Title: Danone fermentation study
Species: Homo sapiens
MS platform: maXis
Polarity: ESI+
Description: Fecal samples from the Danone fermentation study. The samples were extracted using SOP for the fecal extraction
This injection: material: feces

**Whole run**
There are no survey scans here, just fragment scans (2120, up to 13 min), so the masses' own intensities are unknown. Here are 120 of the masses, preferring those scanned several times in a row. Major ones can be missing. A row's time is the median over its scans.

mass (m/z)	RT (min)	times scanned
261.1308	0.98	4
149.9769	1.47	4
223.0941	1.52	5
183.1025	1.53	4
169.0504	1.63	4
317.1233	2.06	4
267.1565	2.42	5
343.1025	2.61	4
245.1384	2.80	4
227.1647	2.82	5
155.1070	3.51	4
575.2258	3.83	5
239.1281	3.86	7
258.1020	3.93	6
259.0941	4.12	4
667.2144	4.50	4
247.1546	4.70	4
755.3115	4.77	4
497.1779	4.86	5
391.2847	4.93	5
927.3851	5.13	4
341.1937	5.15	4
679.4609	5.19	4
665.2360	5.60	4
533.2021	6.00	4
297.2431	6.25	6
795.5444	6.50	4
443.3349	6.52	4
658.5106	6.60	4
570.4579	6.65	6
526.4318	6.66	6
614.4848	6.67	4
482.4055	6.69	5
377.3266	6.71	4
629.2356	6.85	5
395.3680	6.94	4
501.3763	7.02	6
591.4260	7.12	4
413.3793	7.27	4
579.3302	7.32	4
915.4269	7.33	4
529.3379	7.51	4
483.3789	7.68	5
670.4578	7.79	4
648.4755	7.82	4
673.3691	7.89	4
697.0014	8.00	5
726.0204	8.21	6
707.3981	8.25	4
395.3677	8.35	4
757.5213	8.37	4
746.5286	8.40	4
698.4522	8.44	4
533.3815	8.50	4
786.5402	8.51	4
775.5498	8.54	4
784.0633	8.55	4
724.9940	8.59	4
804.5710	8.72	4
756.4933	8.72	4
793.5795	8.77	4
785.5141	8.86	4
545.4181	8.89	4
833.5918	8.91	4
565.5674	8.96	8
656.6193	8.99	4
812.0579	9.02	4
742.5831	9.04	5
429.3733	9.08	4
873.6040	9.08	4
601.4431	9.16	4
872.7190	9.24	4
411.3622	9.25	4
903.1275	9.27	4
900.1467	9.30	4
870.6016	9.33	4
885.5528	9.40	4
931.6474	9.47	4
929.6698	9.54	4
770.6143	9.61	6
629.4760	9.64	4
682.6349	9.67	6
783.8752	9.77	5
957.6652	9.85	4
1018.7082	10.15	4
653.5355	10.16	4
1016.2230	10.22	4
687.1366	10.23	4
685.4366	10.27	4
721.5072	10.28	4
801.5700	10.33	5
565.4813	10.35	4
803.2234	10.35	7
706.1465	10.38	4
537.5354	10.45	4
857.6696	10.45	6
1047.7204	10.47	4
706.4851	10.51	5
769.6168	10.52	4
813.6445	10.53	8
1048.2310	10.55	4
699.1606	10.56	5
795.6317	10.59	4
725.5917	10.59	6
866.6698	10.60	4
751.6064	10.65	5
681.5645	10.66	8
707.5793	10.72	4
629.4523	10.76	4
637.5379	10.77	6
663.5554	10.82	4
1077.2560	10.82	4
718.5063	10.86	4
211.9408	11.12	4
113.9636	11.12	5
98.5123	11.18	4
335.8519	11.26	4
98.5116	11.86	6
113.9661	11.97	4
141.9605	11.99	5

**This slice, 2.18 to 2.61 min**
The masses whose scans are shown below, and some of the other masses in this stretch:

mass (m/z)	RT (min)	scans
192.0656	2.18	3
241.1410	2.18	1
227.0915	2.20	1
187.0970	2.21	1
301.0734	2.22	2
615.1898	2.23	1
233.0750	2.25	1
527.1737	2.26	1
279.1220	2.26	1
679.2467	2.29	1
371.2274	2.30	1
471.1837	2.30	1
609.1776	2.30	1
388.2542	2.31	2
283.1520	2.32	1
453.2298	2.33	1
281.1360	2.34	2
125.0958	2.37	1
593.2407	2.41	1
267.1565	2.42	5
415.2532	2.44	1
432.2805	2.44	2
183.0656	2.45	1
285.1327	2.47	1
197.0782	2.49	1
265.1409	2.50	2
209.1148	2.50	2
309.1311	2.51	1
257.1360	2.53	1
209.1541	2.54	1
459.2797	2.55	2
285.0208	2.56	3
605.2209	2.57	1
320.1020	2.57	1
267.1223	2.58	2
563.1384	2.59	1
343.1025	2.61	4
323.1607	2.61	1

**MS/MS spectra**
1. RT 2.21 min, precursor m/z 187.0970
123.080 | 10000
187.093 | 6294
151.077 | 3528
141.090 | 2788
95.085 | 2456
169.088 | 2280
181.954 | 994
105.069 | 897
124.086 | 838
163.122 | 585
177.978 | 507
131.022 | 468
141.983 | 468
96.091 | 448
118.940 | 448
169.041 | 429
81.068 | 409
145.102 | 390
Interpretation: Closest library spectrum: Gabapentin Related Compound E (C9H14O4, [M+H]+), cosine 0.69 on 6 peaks; too weak to name it. Tentative formulas, best first: C9H15O4+, score 0.86. Top candidate: [M+H]+ of C9H14O4. Assuming C9H15O4+: assigned ions: 151.077 C9H11O2+, 123.080 C8H11O+, 105.069 C8H9+. Losses from the precursor: H2O to 169.088, 2 H2O to 151.077, CH2O2 + H2O to 123.080.

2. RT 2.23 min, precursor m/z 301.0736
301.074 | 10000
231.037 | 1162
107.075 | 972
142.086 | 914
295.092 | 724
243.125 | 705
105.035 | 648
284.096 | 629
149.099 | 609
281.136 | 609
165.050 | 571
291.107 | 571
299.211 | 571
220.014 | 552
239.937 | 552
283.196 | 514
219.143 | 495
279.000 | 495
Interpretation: Best ion formula, uncertain: C16H14ClN2O2+. A better scan would help confirm this.

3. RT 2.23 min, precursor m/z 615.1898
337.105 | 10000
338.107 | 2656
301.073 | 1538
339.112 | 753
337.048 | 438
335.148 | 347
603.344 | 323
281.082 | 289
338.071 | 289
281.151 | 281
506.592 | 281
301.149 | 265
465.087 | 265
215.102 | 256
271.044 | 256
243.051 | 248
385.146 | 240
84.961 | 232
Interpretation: Unassigned.

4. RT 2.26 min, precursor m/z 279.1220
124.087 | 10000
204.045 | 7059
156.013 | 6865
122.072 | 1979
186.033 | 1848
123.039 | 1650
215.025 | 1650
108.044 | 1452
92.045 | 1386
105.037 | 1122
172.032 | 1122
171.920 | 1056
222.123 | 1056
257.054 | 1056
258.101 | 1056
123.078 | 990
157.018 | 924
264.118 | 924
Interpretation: Small ions: 124.087 C6H10N3+.

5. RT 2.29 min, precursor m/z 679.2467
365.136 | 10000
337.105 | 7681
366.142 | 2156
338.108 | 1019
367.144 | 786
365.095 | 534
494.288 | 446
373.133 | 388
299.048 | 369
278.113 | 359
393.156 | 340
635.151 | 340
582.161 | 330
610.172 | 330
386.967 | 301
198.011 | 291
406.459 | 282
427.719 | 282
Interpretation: No annotation.

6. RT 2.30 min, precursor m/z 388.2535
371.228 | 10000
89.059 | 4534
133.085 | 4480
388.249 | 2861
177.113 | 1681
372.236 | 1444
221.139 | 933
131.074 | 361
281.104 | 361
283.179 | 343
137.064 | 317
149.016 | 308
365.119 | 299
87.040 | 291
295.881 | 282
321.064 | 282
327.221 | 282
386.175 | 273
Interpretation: [M+NH4]+ of C16H34O9, probably Octaethylene glycol, OCCOCCOCCOCCOCCOCCOCCOCCO. A better scan would help confirm this. Estimated probability 0.78.
Chance of each structure for C16H34O9 [M+NH4]+: Octaethylene glycol, OCCOCCOCCOCCOCCOCCOCCOCCO: 78% | none of these: 22%

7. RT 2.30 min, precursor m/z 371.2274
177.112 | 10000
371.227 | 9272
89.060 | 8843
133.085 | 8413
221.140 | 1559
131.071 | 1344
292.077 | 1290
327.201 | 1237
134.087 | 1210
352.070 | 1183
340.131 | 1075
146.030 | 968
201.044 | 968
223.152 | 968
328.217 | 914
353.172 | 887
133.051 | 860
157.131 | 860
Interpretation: Comes out with scan 6, and the two masses fit one molecule, C16H34O9, as [M+NH4]+ there and [M+H]+ here. That would make the ion C16H35O9+.

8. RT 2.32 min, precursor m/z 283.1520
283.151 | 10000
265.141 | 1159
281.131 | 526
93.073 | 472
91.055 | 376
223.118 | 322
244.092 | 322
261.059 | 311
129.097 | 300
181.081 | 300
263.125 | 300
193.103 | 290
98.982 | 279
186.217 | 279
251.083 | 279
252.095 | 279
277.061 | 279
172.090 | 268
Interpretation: Losses from the precursor: H2O to 265.141. Small ions: 91.055 C7H7+.

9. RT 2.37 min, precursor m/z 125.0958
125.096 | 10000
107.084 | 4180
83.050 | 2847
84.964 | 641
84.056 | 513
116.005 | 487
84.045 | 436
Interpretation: The ion is C8H13O+. A better scan would help confirm this.

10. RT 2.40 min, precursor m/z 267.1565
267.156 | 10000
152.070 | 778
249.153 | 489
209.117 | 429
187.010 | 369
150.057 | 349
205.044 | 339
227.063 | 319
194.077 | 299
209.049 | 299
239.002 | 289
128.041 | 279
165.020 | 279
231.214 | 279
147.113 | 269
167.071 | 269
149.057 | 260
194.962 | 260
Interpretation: Best ion formula, uncertain: C13H24NaO4+. A better scan would help confirm this.

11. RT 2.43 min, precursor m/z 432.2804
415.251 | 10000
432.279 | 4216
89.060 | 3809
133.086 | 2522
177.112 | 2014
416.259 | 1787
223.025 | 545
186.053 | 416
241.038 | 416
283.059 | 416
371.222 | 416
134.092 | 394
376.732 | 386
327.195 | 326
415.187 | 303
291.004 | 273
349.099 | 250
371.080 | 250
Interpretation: The ion is C18H42NO10+. This ion alone may not settle the call.

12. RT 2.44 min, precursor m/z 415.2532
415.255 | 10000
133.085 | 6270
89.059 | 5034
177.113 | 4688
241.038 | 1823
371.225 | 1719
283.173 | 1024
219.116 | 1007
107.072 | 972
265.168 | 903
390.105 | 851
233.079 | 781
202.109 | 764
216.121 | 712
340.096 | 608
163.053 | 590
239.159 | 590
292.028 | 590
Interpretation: The ion is C18H39O10+.

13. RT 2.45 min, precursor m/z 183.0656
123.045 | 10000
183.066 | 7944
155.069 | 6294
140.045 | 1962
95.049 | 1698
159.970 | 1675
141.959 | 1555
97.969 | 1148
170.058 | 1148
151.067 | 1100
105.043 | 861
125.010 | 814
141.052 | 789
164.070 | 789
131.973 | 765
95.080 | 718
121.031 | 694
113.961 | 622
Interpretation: The ion is C9H11O4+. A better scan would help confirm this.

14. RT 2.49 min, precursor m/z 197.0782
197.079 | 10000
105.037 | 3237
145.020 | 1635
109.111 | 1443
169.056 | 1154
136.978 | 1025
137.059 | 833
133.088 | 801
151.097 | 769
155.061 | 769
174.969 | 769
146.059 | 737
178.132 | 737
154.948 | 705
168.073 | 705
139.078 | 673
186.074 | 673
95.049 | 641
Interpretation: Best ion formula, uncertain: C8H14NaO4+. A better scan would help confirm this.

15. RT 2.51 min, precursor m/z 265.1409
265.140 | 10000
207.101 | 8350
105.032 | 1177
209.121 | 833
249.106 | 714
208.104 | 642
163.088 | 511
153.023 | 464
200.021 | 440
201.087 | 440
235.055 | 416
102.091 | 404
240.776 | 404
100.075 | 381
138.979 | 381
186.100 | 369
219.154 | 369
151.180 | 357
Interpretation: Best ion formula, uncertain: C13H22NaO4+. A better scan would help confirm this. Estimated probability 0.82.

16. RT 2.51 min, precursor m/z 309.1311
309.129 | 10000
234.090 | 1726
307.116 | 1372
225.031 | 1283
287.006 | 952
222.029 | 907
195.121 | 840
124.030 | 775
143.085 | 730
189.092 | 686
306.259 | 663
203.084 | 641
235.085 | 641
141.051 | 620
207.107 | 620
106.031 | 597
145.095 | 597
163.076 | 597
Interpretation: Best ion formula, uncertain: C14H22NaO6+. A better scan would help confirm this.

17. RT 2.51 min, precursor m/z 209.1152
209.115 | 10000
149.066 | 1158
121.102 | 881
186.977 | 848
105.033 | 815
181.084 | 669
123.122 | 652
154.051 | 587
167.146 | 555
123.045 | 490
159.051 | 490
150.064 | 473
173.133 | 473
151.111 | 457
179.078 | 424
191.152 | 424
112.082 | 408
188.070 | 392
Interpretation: Best ion formula, uncertain: C10H18NaO3+. A better scan would help confirm this.

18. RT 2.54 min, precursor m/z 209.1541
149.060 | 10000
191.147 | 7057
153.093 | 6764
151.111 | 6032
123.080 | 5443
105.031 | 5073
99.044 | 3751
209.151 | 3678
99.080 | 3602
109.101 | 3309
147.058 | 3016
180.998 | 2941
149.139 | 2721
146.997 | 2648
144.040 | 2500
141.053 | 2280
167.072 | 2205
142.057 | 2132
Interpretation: C13H21O2+; most likely C13H20O2 as [M+H]+. No structure assigned.

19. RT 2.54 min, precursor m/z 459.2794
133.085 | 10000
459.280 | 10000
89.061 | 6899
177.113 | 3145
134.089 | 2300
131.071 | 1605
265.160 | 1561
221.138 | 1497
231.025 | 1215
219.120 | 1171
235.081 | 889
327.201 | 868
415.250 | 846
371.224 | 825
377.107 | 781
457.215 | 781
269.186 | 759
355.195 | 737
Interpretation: Assigned product ions: 235.081 C9H15O7+, 221.138 C10H21O5+, 177.113 C8H17O4+, 133.085 C6H13O3+, 131.071 C6H11O3+, 89.061 C4H9O2+. [M+H]+ of C20H42O11, probably decaethylene glycol, OCCOCCOCCOCCOCCOCCOCCOCCOCCOCCO. Estimated probability 0.82.
Chance of each structure for C20H42O11 [M+H]+: decaethylene glycol, OCCOCCOCCOCCOCCOCCOCCOCCOCCOCCO: 82% | none of these: 18%

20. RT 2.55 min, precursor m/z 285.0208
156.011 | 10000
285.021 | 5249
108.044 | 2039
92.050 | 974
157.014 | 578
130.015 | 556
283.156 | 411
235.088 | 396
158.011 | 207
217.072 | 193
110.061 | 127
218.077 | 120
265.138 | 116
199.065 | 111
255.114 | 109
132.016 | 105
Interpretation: Neutral formula C10H9ClN4O2S ([M+H]+); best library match Sulfachloropyridazine, SMILES c1cc(S(=O)(=O)Nc2ccc(Cl)nn2)ccc1N. Could also be Sulfaclozine (Nc1ccc(S(=O)(=O)Nc2cncc(Cl)n2)cc1).

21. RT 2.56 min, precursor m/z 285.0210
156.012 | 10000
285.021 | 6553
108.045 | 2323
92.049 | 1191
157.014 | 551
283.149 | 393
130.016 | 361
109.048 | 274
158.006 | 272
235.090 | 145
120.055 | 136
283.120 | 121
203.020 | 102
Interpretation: Sulfachloropyridazine, Nc1ccc(S(=O)(=O)Nc2ccc(Cl)nn2)cc1; C10H9ClN4O2S, [M+H]+. No standard was run. Estimated probability 0.91.
Chance of each structure for C10H9ClN4O2S [M+H]+: Sulfachloropyridazine, Nc1ccc(S(=O)(=O)Nc2ccc(Cl)nn2)cc1: 91% | Sulfaclozine, Nc1ccc(S(=O)(=O)Nc2cncc(Cl)n2)cc1: 4% | none of these: 5%

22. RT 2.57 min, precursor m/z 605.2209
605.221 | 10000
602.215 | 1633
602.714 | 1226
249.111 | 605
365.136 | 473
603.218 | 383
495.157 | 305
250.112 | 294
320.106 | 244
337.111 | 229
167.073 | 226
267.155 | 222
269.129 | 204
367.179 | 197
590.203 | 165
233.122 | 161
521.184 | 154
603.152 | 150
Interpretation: Best ion formula, uncertain: C28H38NaO13+. A better scan would help confirm this.

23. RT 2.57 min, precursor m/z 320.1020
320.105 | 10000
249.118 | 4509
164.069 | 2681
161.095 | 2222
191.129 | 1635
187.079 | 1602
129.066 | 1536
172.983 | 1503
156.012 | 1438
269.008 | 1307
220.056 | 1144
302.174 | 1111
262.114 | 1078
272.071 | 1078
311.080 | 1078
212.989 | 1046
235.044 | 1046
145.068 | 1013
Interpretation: Small ions: 129.066 C5H9N2O2+.

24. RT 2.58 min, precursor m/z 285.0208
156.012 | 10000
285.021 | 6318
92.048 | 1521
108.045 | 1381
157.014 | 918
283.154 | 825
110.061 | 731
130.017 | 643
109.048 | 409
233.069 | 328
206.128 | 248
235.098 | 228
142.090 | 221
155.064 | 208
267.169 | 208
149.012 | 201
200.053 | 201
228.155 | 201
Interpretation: [M+H]+ of C10H9ClN4O2S, probably Sulfachloropyridazine, Nc1ccc(S(=O)(=O)Nc2ccc(Cl)nn2)cc1. A better scan would help confirm this. Estimated probability 0.74.
Chance of each structure for C10H9ClN4O2S [M+H]+: Sulfachloropyridazine, Nc1ccc(S(=O)(=O)Nc2ccc(Cl)nn2)cc1: 74% | Sulfaclozine, Nc1ccc(S(=O)(=O)Nc2cncc(Cl)n2)cc1: 14% | none of these: 12%

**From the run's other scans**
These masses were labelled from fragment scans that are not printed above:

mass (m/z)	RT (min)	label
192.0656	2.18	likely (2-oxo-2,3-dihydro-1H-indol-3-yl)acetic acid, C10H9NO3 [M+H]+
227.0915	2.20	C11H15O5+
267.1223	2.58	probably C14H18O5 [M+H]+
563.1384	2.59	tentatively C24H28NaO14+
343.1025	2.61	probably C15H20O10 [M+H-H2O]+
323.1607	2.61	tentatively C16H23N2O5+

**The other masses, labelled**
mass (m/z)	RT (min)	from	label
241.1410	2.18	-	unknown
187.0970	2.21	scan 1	unknown
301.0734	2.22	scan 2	tentatively C16H14ClN2O2+
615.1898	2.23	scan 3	unknown
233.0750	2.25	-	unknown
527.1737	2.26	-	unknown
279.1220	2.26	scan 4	unknown
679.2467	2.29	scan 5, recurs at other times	unknown (perhaps background, or a peak's tail)
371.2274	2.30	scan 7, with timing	probably [M+H]+ of the molecule that gives 388.2542 (likely Octaethylene glycol), usually a lab contaminant
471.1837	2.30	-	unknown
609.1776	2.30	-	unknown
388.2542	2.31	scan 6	likely Octaethylene glycol, C16H34O9 [M+NH4]+, usually a lab contaminant
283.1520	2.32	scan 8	unknown
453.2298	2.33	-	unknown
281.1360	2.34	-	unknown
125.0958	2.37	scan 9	probably C8H13O+
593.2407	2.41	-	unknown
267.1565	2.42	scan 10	tentatively C13H24NaO4+
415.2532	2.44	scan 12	probably C18H39O10+, in a PEG-type series, so probably a contaminant
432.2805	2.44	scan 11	probably C18H42NO10+
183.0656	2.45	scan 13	probably C9H11O4+
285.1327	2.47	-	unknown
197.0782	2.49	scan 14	tentatively C8H14NaO4+
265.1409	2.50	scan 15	tentatively C13H22NaO4+
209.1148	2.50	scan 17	tentatively C10H18NaO3+
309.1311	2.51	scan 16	tentatively C14H22NaO6+
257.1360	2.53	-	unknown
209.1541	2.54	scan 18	probably C13H20O2 [M+H]+
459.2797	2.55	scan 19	likely decaethylene glycol, C20H42O11 [M+H]+, usually a lab contaminant
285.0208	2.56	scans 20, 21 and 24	putatively Sulfachloropyridazine or an isomer, C10H9ClN4O2S [M+H]+, often an added standard
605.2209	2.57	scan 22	tentatively C28H38NaO13+
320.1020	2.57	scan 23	unknown

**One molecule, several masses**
- At 2.31 min, 2 masses probably come from one molecule, likely Octaethylene glycol (C16H34O9), usually a lab contaminant: 388.2542 [M+NH4]+ and 371.2274 [M+H]+.